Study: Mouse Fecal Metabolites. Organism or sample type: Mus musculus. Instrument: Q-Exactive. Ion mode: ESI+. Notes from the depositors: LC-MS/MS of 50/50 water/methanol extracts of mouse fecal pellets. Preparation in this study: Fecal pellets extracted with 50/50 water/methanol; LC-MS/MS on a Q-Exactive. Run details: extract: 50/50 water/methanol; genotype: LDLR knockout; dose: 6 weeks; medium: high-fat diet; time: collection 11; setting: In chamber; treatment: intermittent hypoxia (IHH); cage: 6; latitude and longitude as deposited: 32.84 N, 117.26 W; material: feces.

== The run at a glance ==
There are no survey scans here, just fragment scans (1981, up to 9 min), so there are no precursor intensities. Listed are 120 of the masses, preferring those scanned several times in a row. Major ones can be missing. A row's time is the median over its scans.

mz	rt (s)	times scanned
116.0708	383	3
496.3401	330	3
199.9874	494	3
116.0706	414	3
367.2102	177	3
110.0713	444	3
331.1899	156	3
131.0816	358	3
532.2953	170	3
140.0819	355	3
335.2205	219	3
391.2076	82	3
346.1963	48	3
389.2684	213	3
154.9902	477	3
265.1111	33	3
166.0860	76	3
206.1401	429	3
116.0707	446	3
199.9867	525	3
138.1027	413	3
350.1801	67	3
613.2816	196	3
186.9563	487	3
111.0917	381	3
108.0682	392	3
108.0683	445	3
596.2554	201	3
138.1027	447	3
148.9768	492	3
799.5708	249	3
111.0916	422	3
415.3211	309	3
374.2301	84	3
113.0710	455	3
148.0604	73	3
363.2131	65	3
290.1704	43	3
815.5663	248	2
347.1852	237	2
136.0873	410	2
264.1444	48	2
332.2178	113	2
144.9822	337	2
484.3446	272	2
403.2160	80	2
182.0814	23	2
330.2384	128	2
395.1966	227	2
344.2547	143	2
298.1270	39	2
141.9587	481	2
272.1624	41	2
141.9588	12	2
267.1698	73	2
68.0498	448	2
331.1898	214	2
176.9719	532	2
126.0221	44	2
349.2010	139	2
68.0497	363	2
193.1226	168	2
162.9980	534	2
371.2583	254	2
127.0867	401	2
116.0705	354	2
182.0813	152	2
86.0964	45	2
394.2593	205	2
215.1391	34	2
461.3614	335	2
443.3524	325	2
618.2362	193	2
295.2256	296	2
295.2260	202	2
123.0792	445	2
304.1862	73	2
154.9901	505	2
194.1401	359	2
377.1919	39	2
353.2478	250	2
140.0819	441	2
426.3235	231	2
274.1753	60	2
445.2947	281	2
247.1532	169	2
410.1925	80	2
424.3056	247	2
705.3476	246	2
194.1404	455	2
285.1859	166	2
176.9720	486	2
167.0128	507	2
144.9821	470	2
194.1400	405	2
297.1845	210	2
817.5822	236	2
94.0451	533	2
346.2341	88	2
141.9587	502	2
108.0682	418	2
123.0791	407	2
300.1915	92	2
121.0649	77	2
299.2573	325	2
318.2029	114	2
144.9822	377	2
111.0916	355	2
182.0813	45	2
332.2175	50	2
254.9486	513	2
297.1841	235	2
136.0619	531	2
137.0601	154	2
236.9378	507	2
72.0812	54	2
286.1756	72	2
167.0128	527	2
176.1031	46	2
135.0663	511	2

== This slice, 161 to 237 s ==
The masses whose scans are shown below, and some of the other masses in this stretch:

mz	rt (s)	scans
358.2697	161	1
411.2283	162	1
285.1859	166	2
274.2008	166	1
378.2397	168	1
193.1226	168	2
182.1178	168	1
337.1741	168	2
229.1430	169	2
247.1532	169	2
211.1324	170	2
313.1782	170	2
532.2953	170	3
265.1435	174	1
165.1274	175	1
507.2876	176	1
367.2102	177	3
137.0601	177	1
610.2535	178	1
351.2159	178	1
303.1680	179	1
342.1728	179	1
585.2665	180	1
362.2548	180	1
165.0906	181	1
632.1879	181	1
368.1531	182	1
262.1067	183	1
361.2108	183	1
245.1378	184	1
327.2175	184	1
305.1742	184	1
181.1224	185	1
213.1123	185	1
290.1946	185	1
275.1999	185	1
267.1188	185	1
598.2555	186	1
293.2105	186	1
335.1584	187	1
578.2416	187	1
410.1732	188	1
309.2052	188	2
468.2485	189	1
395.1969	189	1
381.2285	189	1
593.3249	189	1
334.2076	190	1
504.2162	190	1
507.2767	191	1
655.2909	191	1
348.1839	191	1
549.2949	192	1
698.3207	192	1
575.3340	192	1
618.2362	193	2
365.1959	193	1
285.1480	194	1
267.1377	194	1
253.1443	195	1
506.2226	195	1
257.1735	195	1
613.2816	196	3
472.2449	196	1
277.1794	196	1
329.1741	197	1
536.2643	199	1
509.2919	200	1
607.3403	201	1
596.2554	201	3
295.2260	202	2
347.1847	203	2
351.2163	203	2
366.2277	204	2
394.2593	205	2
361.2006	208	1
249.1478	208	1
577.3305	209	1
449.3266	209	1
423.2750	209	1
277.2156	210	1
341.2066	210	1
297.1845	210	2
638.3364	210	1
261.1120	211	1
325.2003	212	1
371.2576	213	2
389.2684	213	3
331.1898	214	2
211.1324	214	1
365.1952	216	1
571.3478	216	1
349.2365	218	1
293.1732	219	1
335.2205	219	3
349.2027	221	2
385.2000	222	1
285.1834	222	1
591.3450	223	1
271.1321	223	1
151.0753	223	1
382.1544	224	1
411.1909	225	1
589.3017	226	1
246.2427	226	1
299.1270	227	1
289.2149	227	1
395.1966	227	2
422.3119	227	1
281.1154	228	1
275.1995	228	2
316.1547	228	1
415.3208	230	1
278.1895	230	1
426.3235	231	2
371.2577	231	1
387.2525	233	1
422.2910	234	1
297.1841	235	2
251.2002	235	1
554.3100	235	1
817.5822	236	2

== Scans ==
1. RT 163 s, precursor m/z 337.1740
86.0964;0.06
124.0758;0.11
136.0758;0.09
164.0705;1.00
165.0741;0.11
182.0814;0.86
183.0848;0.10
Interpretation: Likely formula C17H24N2O5 ([M+H]+, ion C17H25N2O5+). A better scan would help confirm this. Confidence 0.74.
Annotated peaks: 86.0964 C5H12N+; 124.0758 C7H10NO+; 136.0758 C8H10NO+; 164.0705 C9H10NO2+; 182.0814 C9H12NO3+

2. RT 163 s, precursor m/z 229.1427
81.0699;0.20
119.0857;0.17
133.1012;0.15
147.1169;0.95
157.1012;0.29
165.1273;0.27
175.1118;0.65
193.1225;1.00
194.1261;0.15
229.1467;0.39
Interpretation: Losses from the precursor: 2 H2O to 193.1225, 3 H2O to 175.1118, CH2O2 + H2O to 165.1273. Small ions: 81.0699 C6H9+. No confident formula. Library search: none.

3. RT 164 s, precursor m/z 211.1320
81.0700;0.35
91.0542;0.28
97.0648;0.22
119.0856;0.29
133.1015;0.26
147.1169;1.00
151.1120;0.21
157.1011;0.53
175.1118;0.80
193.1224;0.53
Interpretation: Losses from the precursor: H2O to 193.1224, 2 H2O to 175.1118, 3 H2O to 157.1011, CH2O2 + H2O to 147.1169. Small ions: 147.1169 C11H15+, 133.1015 C10H13+, 119.0856 C9H11+, 91.0542 C7H7+, 81.0700 C6H9+. Often a marker: 91.0542 (benzyl or tropylium); isomers are possible. No confident formula. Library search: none.

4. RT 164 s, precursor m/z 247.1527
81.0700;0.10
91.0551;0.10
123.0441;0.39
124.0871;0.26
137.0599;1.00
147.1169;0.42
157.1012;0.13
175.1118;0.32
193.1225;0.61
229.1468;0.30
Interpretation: Tentative composition C12H23O5+. Confidence 0.55.
Annotated peaks: 81.0700 C6H9+; 91.0551 C7H7+; 123.0441 C7H7O2+; 147.1169 C11H15+; 157.1012 C12H13+; 175.1118 C12H15O+; 193.1225 C12H17O2+ loss of 3 H2O
Ranked candidates for C12H22O5 [M+H]+: 6-hydroxydodecanedioic acid, O=C(O)CCCCCC(O)CCCCC(=O)O: 8%; 5-hydroxydodecanedioic acid, O=C(O)CCCCCCC(O)CCCC(=O)O: 7%; something else: 85%

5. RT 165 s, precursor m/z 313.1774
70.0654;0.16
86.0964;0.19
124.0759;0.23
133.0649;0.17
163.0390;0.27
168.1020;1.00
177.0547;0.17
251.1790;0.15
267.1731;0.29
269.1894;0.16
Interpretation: Losses from the precursor: CH2O2 to 267.1731. Small ions: 86.0964 C5H12N+, 70.0654 C4H8N+. Often a marker: 86.0964 (leucine or isoleucine immonium), 70.0654 (proline immonium); isomers are possible. Ranked ion formulas (unconfirmed): C15H25N2O5+, score 0.13. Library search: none.

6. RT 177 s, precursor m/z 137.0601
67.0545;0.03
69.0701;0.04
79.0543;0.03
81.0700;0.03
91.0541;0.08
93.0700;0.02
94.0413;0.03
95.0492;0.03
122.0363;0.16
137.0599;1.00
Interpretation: Composition C8H9O2+; not identified further. Confidence 0.98.
Annotated peaks: 67.0545 C5H7+ loss of C3H2O2; 79.0543 C6H7+ loss of C2H2O2; 81.0700 C6H9+ loss of C2O2; 91.0541 C7H7+ loss of CH2O2; 93.0700 C7H9+ loss of CO2; 94.0413 C6H6O+•; 95.0492 C6H7O+ loss of C2H2O; 122.0363 C7H6O2+•; 137.0599 C8H9O2+ precursor

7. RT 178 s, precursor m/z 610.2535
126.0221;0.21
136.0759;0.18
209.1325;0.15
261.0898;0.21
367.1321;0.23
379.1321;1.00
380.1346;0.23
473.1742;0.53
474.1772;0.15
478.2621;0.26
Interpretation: Tentative composition C26H45N2O10S2+. What was isolated is the M+1 isotope of that ion. Confidence 0.66.

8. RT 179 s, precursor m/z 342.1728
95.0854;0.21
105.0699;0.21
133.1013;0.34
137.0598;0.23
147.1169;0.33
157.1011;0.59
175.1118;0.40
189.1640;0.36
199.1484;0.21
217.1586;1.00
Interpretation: Composition C17H28NO4S+; not identified further. Confidence 0.97.
Annotated peaks: 95.0854 C7H11+; 105.0699 C8H9+; 133.1013 C10H13+; 137.0598 C8H9O2+; 147.1169 C11H15+; 157.1011 C12H13+; 175.1118 C12H15O+; 189.1640 C14H21+; 199.1484 C15H19+; 217.1586 C15H21O+

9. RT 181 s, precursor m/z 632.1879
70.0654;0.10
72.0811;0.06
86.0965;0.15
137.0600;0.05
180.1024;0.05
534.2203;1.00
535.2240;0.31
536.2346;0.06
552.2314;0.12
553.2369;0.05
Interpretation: Losses from the precursor: SO3 to 552.2314. Small ions: 86.0965 C5H12N+, 72.0811 C4H10N+, 70.0654 C4H8N+. No confident formula. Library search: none.

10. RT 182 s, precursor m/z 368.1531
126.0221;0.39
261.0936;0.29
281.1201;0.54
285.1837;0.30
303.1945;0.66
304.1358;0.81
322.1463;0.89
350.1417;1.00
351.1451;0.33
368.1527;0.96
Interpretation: Tentative composition C18H26NO5S+. Confidence 0.78.
Annotated peaks: 126.0221 C2H8NO3S+; 261.0936 C15H17O2S+; 281.1201 C15H21O3S+ loss of C3H5NO2; 304.1358 C17H22NO2S+ loss of CH2O2 + H2O; 322.1463 C17H24NO3S+ loss of CH2O2; 350.1417 C18H24NO4S+ loss of H2O; 368.1527 C18H26NO5S+ precursor

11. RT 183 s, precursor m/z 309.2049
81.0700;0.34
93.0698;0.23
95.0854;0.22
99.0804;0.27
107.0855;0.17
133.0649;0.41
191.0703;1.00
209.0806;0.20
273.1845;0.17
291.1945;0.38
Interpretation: Tentative composition C18H29O4+. Confidence 0.70.
Annotated peaks: 81.0700 C6H9+; 93.0698 C7H9+; 95.0854 C7H11+; 99.0804 C6H11O+; 107.0855 C8H11+; 133.0649 C9H9O+; 209.0806 C11H13O4+; 273.1845 C18H25O2+ loss of 2 H2O; 291.1945 C18H27O3+ loss of H2O

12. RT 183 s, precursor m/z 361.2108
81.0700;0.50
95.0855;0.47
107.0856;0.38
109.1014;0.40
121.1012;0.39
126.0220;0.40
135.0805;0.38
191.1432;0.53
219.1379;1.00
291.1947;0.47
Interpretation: Small ions: 121.1012 C9H13+, 109.1014 C8H13+, 107.0856 C8H11+, 95.0855 C7H11+, 81.0700 C6H9+. Ranked ion formulas (unconfirmed): C20H29N2O4+, score 0.50. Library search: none.

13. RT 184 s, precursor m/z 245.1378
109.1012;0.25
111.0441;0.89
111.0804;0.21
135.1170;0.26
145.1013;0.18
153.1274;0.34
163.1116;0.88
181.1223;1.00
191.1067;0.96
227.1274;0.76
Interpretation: Formula only (level 4): C12H20O5, [M+H]+.
Annotated peaks: 109.1012 C8H13+; 111.0441 C6H7O2+; 111.0804 C7H11O+; 135.1170 C10H15+; 145.1013 C11H13+; 153.1274 C10H17O+ loss of C2H4O4; 163.1116 C11H15O+; 181.1223 C11H17O2+ loss of CH2O2 + H2O; 191.1067 C12H15O2+ loss of 3 H2O; 227.1274 C12H19O4+ loss of H2O

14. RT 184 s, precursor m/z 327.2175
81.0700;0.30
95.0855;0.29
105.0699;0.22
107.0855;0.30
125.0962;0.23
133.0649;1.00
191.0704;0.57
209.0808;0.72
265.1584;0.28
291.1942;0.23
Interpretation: Composition C18H31O5+; not identified further. A better scan would help confirm this. Confidence 0.92.
Annotated peaks: 81.0700 C6H9+; 95.0855 C7H11+; 105.0699 C8H9+; 107.0855 C8H11+; 125.0962 C8H13O+; 133.0649 C9H9O+; 291.1942 C18H27O3+ loss of 2 H2O

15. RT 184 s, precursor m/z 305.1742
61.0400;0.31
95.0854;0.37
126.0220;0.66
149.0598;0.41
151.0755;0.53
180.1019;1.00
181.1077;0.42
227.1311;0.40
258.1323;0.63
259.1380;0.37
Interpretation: Tentative composition C18H25O4+.

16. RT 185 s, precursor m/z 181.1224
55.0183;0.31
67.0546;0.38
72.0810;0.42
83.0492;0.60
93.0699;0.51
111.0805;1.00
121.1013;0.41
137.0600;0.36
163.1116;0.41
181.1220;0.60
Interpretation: Composition C11H17O2+; not identified further. Confidence 1.00.
Annotated peaks: 55.0183 C3H3O+; 67.0546 C5H7+; 83.0492 C5H7O+ loss of C6H10O; 93.0699 C7H9+ loss of C4H8O2; 111.0805 C7H11O+ loss of C4H6O; 121.1013 C9H13+ loss of C2H4O2; 137.0600 C8H9O2+ loss of C3H8; 163.1116 C11H15O+ loss of H2O; 181.1220 C11H17O2+ precursor

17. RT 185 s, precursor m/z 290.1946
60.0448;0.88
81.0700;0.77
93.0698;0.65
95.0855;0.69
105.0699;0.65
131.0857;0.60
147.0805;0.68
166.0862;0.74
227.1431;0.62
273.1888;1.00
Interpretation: Tentative composition C14H28NO5+. A better scan would help confirm this. Confidence 0.71.
Annotated peaks: 81.0700 C6H9+; 93.0698 C7H9+; 95.0855 C7H11+; 105.0699 C8H9+; 131.0857 C10H11+; 147.0805 C10H11O+

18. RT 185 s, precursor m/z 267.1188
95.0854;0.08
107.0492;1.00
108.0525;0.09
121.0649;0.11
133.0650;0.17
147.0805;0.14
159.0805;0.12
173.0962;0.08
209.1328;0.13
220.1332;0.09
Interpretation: Elutes with scan 13, and together they fit one molecule, C12H20O5, as [M+H]+ there and [M+Na]+ here. Going by this scan only: Small ions: 95.0854 C7H11+. No confident formula. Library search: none.

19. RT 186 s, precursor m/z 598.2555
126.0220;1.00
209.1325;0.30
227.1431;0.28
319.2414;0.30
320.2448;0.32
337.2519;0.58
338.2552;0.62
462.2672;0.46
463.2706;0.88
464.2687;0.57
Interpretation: No confident formula. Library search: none.

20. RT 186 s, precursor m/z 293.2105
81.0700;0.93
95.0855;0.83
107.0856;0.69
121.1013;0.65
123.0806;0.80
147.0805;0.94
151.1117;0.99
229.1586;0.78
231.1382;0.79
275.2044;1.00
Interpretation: Small ions: 121.1013 C9H13+, 107.0856 C8H11+, 95.0855 C7H11+, 81.0700 C6H9+. No confident formula. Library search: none.

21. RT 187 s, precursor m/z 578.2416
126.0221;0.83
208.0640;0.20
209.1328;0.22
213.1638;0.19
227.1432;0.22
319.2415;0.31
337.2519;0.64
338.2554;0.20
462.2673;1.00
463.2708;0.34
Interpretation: Tentatively 3-Sulfocholyltaurine, CC(CCC(=O)NCCS(=O)(=O)O)C1CCC2C3C(O)CC4CC(OS(=O)(=O)O)CCC4(C)C3CC(O)C12C or a related isomer (C26H45NO10S2, [M+H-H2O]+). Confidence 0.52. Class: Steroids and steroid derivatives.
Annotated peaks: 126.0221 C2H8NO3S+; 208.0640 C7H14NO4S+; 209.1328 C16H17+; 213.1638 C16H21+; 227.1432 C16H19O+; 319.2415 C24H31+; 337.2519 C24H33O+; 462.2673 C22H40NO9+
Ranked candidates: 3-Sulfocholyltaurine, CC(CCC(=O)NCCS(=O)(=O)O)C1CCC2C3C(O)CC4CC(OS(=O)(=O)O)CCC4(C)C3CC(O)C12C as [M+H-H2O]+: 20%; CC(CCC(=O)NCCS(=O)(=O)O)C1CCC2C3C(OS(=O)(=O)O)CC4CC(O)CCC4(C)C3CC(O)C12C as [M+H-H2O]+: 7%; CC(CCC(=O)NCCS(=O)(=O)O)C1CCC2C3C(O)C=C4CC(OS(=O)(=O)O)CCC4(C)C3CCC12C as [M+H]+: 6%; something else: 67%

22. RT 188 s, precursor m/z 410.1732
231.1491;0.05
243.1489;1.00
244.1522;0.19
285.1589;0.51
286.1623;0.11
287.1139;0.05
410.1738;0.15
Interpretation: Tentative composition C19H28N3O5S+. Confidence 0.58.
Annotated peaks: 231.1491 C14H19N2O+; 243.1489 C15H19N2O+; 285.1589 C17H21N2O2+; 410.1738 C19H28N3O5S+ precursor

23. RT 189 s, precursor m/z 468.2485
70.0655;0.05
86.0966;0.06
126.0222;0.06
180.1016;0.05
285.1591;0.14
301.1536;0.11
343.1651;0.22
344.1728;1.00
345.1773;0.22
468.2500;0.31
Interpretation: Tentative composition C26H34N3O5+. Possibly formed in the source. Confidence 0.77.
Annotated peaks: 70.0655 C4H8N+; 86.0966 C5H12N+; 180.1016 C10H14NO2+; 285.1591 C17H21N2O2+; 301.1536 C17H21N2O3+; 343.1651 C19H23N2O4+; 344.1728 C19H24N2O4+•; 468.2500 C26H34N3O5+ precursor

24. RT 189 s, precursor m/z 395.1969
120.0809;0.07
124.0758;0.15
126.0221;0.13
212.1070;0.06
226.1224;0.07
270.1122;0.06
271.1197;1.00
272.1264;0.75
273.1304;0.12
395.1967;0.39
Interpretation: Tentative composition C23H27N2O4+. Confidence 0.81.
Annotated peaks: 120.0809 C8H10N+; 124.0758 C7H10NO+; 212.1070 C14H14NO+; 226.1224 C15H16NO+; 270.1122 C16H16NO3+; 271.1197 C16H17NO3+•; 272.1264 C16H18NO3+; 395.1967 C23H27N2O4+ precursor

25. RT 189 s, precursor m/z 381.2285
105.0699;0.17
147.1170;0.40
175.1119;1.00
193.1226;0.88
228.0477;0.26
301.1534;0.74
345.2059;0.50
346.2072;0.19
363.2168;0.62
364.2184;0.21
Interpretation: Likely formula C21H32O6 ([M+H]+, ion C21H33O6+). Confidence 0.74.
Annotated peaks: 105.0699 C8H9+; 147.1170 C11H15+; 175.1119 C12H15O+; 193.1226 C12H17O2+; 345.2059 C21H29O4+ loss of 2 H2O; 363.2168 C21H31O5+ loss of H2O

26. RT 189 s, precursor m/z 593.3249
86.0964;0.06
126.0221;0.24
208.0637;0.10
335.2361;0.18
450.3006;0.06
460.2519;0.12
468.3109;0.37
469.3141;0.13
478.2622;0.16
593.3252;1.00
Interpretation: Small ions: 86.0964 C5H12N+. Often a marker: 86.0964 (leucine or isoleucine immonium); isomers are possible. Ranked ion formulas (unconfirmed): C31H49N2O7S+, score 0.25. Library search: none.

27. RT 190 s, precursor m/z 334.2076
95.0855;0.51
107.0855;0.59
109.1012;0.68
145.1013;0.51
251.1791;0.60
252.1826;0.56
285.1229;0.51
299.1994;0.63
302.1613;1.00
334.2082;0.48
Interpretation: Tentative composition C20H29O4+. What was isolated is the M+1 isotope of that ion. Confidence 0.87.

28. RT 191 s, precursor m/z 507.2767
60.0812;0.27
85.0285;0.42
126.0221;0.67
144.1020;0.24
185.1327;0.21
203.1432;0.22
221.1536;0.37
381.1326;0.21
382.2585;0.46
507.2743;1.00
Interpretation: Likely formula C23H42N2O8S ([M+H]+, ion C23H43N2O8S+). Confidence 0.77.
Annotated peaks: 60.0812 C3H10N+; 85.0285 C4H5O2+; 126.0221 C2H8NO3S+; 144.1020 C7H14NO2+; 185.1327 C14H17+; 203.1432 C14H19O+; 221.1536 C14H21O2+; 381.1326 C14H25N2O8S+; 382.2585 C21H36NO5+; 507.2743 C23H43N2O8S+ precursor
Ranked candidates for C23H42N2O8S [M+H]+: C[N+](C)(C)CC(CC(=O)[O-])OC(=O)CCCCCCCC=CCCCC(=O)NCCS(=O)(=O)O (in silico): 11%; something else: 89%

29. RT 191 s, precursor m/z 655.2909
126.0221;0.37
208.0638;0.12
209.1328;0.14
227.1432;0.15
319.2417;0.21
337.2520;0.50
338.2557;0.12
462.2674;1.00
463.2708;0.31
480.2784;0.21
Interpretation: Likely formula C28H47NO11S2 ([M+NH4]+, ion C28H51N2O11S2+). Confidence 0.75. Class: Steroids and steroid derivatives.
Annotated peaks: 126.0221 C2H8NO3S+; 208.0638 C7H14NO4S+; 227.1432 C16H19O+

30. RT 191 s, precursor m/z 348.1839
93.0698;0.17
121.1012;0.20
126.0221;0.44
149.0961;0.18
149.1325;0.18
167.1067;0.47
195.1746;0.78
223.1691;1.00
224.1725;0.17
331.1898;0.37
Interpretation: Tentative composition C16H30NO5S+. Confidence 0.50.
Annotated peaks: 93.0698 C7H9+; 121.1012 C9H13+; 126.0221 C2H8NO3S+; 149.0961 C10H13O+; 149.1325 C11H17+; 167.1067 C10H15O2+; 195.1746 C13H23O+; 223.1691 C14H23O2+

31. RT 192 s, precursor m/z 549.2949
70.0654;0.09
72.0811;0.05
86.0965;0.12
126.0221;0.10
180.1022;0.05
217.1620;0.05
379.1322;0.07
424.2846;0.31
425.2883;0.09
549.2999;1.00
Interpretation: Small ions: 86.0965 C5H12N+, 72.0811 C4H10N+, 70.0654 C4H8N+. Often a marker: 86.0965 (leucine or isoleucine immonium), 70.0654 (proline immonium); isomers are possible. No confident formula. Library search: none.

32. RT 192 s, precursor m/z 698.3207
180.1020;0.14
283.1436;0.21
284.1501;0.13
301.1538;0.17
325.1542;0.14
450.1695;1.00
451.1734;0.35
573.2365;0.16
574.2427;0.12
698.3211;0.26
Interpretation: Likely formula C35H47N5O8S ([M+H]+, ion C35H48N5O8S+). Confidence 0.85. Class: Tetrapyrroles and derivatives.
Annotated peaks: 180.1020 C10H14NO2+; 450.1695 C21H28N3O6S+; 573.2365 C28H37N4O7S+; 574.2427 C33H36NO8+; 698.3211 C35H48N5O8S+ precursor

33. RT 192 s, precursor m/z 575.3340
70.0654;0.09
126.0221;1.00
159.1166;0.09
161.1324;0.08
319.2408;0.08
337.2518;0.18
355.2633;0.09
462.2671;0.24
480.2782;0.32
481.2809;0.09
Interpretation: Composition C34H48NaO6+; not identified further. This ion alone may not settle the call. Some main peaks are unassigned, so the spectrum may be mixed.

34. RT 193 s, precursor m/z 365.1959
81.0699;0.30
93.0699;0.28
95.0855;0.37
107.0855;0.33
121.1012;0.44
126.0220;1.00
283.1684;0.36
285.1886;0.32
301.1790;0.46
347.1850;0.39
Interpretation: Losses from the precursor: H2O to 347.1850, CH2O2 + H2O to 301.1790. Small ions: 121.1012 C9H13+, 107.0855 C8H11+, 95.0855 C7H11+, 93.0699 C7H9+, 81.0699 C6H9+. Ranked ion formulas (unconfirmed): C21H25N4O2+, score 0.15. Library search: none.

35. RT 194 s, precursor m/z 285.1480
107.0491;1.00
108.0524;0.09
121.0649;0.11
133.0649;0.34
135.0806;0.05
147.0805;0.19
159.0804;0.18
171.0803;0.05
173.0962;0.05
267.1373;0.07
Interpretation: Putatively Enterodiol (C18H22O4, [M+H-H2O]+): OCC(Cc1cccc(O)c1)C(CO)Cc1cccc(O)c1. Compound class: Lignans, neolignans and related compounds / Dibenzylbutane lignans.
Annotated peaks: 107.0491 C7H7O+; 121.0649 C8H9O+; 133.0649 C9H9O+; 135.0806 C9H11O+; 147.0805 C10H11O+; 159.0804 C11H11O+; 173.0962 C12H13O+; 267.1373 C18H19O2+ loss of H2O

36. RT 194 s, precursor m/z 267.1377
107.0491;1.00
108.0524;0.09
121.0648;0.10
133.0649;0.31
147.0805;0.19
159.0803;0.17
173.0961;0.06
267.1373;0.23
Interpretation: Elutes with scan 35, and the two masses fit one molecule, C18H22O4, as [M+H-H2O]+ there and [M+H-2H2O]+ here. The ion is then C18H19O2+.
Annotated peaks: 107.0491 C7H7O+; 121.0648 C8H9O+; 133.0649 C9H9O+; 147.0805 C10H11O+; 159.0803 C11H11O+; 173.0961 C12H13O+ loss of C6H6O; 267.1373 C18H19O2+ precursor
Ranked candidates for C18H18O2 [M+H]+: 4b,5,6,10b,11,12-hexahydrochrysene-2,8-diol, Oc1ccc2c(c1)CCC1c3ccc(O)cc3CCC21: 8%; Oc1ccc2c(c1)CCC1(C2)Cc2ccc(O)cc2C1: 5%; Oc1ccc2c(c1)CC1(CC2)Cc2ccc(O)cc2C1: 4%; something else: 83%

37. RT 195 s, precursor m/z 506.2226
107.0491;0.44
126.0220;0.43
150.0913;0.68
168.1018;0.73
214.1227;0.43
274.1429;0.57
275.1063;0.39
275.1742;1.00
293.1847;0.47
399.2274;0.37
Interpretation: No confident formula. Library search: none.

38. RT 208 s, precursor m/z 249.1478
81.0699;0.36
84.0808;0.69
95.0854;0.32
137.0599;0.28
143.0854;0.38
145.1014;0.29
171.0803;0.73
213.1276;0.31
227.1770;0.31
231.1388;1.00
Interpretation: Losses from the precursor: 2 H2O to 213.1276. Small ions: 145.1014 C11H13+, 143.0854 C11H11+, 95.0854 C7H11+, 84.0808 C5H10N+, 81.0699 C6H9+. Often a marker: 84.0808 (lysine or pipecolate immonium); isomers are possible. No confident formula. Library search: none.

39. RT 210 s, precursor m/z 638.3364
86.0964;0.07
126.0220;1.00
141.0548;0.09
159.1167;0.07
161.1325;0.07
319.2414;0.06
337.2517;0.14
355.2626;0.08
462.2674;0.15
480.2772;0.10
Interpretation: Small ions: 161.1325 C12H17+, 159.1167 C12H15+, 86.0964 C5H12N+. No confident formula. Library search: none.

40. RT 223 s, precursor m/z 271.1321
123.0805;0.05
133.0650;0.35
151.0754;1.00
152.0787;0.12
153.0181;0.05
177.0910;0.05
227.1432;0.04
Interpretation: Tentative composition C17H19O3+. Confidence 0.53.
Annotated peaks: 123.0805 C8H11O+; 133.0650 C9H9O+; 151.0754 C9H11O2+; 177.0910 C11H13O2+ loss of C6H6O; 227.1432 C16H19O+ loss of CO2

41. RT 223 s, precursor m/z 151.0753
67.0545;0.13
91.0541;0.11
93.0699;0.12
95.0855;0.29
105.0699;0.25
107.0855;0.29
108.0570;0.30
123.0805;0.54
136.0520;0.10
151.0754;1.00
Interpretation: Composition C9H11O2+; not identified further. Confidence 0.99.
Annotated peaks: 67.0545 C5H7+ loss of C4H4O2; 91.0541 C7H7+ loss of C2H4O2; 93.0699 C7H9+ loss of C2H2O2; 95.0855 C7H11+ loss of C2O2; 105.0699 C8H9+ loss of CH2O2; 107.0855 C8H11+ loss of CO2; 108.0570 C7H8O+•; 123.0805 C8H11O+ loss of CO; 136.0520 C8H8O2+•; 151.0754 C9H11O2+ precursor

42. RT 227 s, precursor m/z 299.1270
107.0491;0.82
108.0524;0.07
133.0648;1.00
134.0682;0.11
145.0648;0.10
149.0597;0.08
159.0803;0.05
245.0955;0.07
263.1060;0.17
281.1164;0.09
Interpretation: Putatively Enterolactone (C18H18O4, [M+H]+): O=C1OCC(Cc2cccc(O)c2)C1Cc1cccc(O)c1. (Furanoid lignans).
Annotated peaks: 107.0491 C7H7O+; 133.0648 C9H9O+; 145.0648 C10H9O+; 149.0597 C9H9O2+; 159.0803 C11H11O+; 245.0955 C18H13O+ loss of 3 H2O; 263.1060 C18H15O2+ loss of 2 H2O; 281.1164 C18H17O3+ loss of H2O

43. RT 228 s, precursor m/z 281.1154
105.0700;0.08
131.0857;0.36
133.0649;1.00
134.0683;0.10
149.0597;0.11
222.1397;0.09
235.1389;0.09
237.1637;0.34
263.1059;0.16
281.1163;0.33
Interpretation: Elutes with scan 42, and together they fit one molecule, C18H18O4, as [M+H]+ there and [M+H-H2O]+ here. That would make the ion C18H17O3+.
Annotated peaks: 105.0700 C8H9+; 131.0857 C10H11+; 133.0649 C9H9O+; 149.0597 C9H9O2+; 263.1059 C18H15O2+ loss of H2O; 281.1163 C18H17O3+ precursor

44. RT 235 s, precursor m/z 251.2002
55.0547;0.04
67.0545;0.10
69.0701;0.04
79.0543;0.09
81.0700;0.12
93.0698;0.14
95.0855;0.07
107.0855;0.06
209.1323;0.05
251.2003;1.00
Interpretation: Likely formula C16H26O2 ([M+H]+, ion C16H27O2+). Confidence 0.94.
Annotated peaks: 55.0547 C4H7+; 67.0545 C5H7+; 69.0701 C5H9+; 79.0543 C6H7+; 81.0700 C6H9+; 93.0698 C7H9+; 95.0855 C7H11+; 107.0855 C8H11+; 251.2003 C16H27O2+ precursor

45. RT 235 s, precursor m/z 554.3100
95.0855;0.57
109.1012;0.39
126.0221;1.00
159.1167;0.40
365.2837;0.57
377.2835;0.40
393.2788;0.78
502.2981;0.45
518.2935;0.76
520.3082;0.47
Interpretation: Small ions: 159.1167 C12H15+, 109.1012 C8H13+, 95.0855 C7H11+. Ranked ion formulas (unconfirmed): C27H49NNaO7S+, score 0.11. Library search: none.

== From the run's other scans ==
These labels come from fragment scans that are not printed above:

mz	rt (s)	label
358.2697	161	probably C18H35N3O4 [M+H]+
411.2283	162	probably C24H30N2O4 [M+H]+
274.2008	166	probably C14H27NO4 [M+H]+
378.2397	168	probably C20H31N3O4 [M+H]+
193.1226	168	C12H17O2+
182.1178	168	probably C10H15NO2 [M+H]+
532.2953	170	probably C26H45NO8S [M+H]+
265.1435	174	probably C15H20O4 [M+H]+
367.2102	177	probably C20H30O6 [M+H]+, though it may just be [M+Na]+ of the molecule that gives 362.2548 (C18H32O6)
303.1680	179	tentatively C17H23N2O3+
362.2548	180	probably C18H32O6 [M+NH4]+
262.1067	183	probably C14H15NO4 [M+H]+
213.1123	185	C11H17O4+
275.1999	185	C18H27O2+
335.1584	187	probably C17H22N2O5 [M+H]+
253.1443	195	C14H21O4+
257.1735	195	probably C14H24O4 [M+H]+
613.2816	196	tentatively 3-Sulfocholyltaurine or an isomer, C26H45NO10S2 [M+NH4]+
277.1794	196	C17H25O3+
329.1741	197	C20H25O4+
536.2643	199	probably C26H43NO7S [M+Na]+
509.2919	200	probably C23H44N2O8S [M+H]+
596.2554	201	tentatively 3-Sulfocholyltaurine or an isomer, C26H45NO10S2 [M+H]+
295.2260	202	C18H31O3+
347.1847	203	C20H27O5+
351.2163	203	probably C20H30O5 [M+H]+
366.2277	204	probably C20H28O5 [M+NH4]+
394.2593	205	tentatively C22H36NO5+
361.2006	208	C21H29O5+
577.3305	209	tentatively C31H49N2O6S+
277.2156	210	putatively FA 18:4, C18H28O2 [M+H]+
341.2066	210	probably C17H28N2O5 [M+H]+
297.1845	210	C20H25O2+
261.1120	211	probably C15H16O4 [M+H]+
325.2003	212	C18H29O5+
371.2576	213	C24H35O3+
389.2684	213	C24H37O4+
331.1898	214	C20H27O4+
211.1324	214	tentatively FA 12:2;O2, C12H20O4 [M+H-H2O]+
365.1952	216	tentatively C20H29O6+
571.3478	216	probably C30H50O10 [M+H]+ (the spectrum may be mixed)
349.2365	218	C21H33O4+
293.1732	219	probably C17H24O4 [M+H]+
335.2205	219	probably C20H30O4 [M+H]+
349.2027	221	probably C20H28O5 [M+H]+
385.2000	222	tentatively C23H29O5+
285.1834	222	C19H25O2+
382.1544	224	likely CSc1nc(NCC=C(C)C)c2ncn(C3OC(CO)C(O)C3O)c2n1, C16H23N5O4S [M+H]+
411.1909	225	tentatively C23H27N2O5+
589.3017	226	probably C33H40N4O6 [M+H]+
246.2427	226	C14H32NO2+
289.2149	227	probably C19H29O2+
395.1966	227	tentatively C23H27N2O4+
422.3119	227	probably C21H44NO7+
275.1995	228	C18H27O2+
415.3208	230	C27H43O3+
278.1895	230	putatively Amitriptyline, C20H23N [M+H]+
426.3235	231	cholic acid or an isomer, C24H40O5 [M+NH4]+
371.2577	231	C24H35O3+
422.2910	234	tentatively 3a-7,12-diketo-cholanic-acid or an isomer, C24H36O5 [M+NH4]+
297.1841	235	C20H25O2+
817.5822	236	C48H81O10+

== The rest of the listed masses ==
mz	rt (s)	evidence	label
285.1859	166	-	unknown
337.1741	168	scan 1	probably C17H24N2O5 [M+H]+
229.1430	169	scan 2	unknown
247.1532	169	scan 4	tentatively C12H23O5+
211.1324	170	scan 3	unknown
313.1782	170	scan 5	unknown
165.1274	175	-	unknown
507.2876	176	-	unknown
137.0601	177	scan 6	C8H9O2+
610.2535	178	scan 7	perhaps an isotope peak of C26H45N2O10S2+
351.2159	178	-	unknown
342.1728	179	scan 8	C17H28NO4S+
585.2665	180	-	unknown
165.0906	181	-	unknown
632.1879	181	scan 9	unknown
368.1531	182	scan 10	tentatively C18H26NO5S+
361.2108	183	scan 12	unknown
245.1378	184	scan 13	probably C12H20O5 [M+H]+
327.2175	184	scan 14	probably C18H31O5+
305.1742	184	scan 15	tentatively C18H25O4+
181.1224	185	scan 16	C11H17O2+
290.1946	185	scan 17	tentatively C14H28NO5+
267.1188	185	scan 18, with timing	probably [M+Na]+ of the molecule that gives 245.1378 (C12H20O5)
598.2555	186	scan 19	unknown
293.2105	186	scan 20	unknown
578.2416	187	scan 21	tentatively 3-Sulfocholyltaurine or an isomer, C26H45NO10S2 [M+H-H2O]+
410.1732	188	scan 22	tentatively C19H28N3O5S+
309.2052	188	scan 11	tentatively C18H29O4+
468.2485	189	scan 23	tentatively C26H34N3O5+
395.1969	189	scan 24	tentatively C23H27N2O4+
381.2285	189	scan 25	probably C21H32O6 [M+H]+
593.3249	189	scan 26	unknown
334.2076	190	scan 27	perhaps an isotope peak of C20H29O4+
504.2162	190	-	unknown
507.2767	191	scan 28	probably C23H42N2O8S [M+H]+
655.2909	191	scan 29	probably C28H47NO11S2 [M+NH4]+
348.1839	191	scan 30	tentatively C16H30NO5S+
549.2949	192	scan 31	unknown
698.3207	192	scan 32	probably C35H47N5O8S [M+H]+
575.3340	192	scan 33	probably C34H48NaO6+ (the spectrum may be mixed)
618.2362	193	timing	probably [M+Na]+ of the molecule that gives 613.2816 (tentatively 3-Sulfocholyltaurine or an isomer)
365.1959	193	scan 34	unknown
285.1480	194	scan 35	putatively Enterodiol, C18H22O4 [M+H-H2O]+
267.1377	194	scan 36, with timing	probably [M+H-2H2O]+ of the molecule that gives 285.1480 (putatively Enterodiol)
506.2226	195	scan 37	unknown
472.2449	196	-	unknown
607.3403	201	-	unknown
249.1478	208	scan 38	unknown
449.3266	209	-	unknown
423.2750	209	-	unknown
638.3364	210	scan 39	unknown
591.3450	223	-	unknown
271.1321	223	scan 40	tentatively C17H19O3+
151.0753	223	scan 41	C9H11O2+
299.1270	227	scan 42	putatively Enterolactone, C18H18O4 [M+H]+
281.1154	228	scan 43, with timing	probably [M+H-H2O]+ of the molecule that gives 299.1270 (putatively Enterolactone)
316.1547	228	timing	probably [M+NH4]+ of the molecule that gives 299.1270 (putatively Enterolactone)
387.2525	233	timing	probably [M+H-H2O]+ of the molecule that gives 422.2910 (tentatively 3a-7,12-diketo-cholanic-acid or an isomer)
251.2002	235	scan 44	probably C16H26O2 [M+H]+
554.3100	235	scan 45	unknown

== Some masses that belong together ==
- At 184 s, 2 masses probably come from one molecule, C12H20O5: 245.1378 [M+H]+ and 267.1188 [M+Na]+.
- At 194 s, 2 masses probably come from one molecule, putatively Enterodiol (C18H22O4): 285.1480 [M+H-H2O]+ and 267.1377 [M+H-2H2O]+.
- At 196 s, 2 masses probably come from one molecule, tentatively 3-Sulfocholyltaurine or an isomer (C26H45NO10S2): 613.2816 [M+NH4]+ and 618.2362 [M+Na]+.
- At 227 s, 3 masses probably come from one molecule, putatively Enterolactone (C18H18O4): 299.1270 [M+H]+, 316.1547 [M+NH4]+ and 281.1154 [M+H-H2O]+.
- At 234 s, 2 masses probably come from one molecule, tentatively 3a-7,12-diketo-cholanic-acid or an isomer (C24H36O5): 422.2910 [M+NH4]+ and 387.2525 [M+H-H2O]+.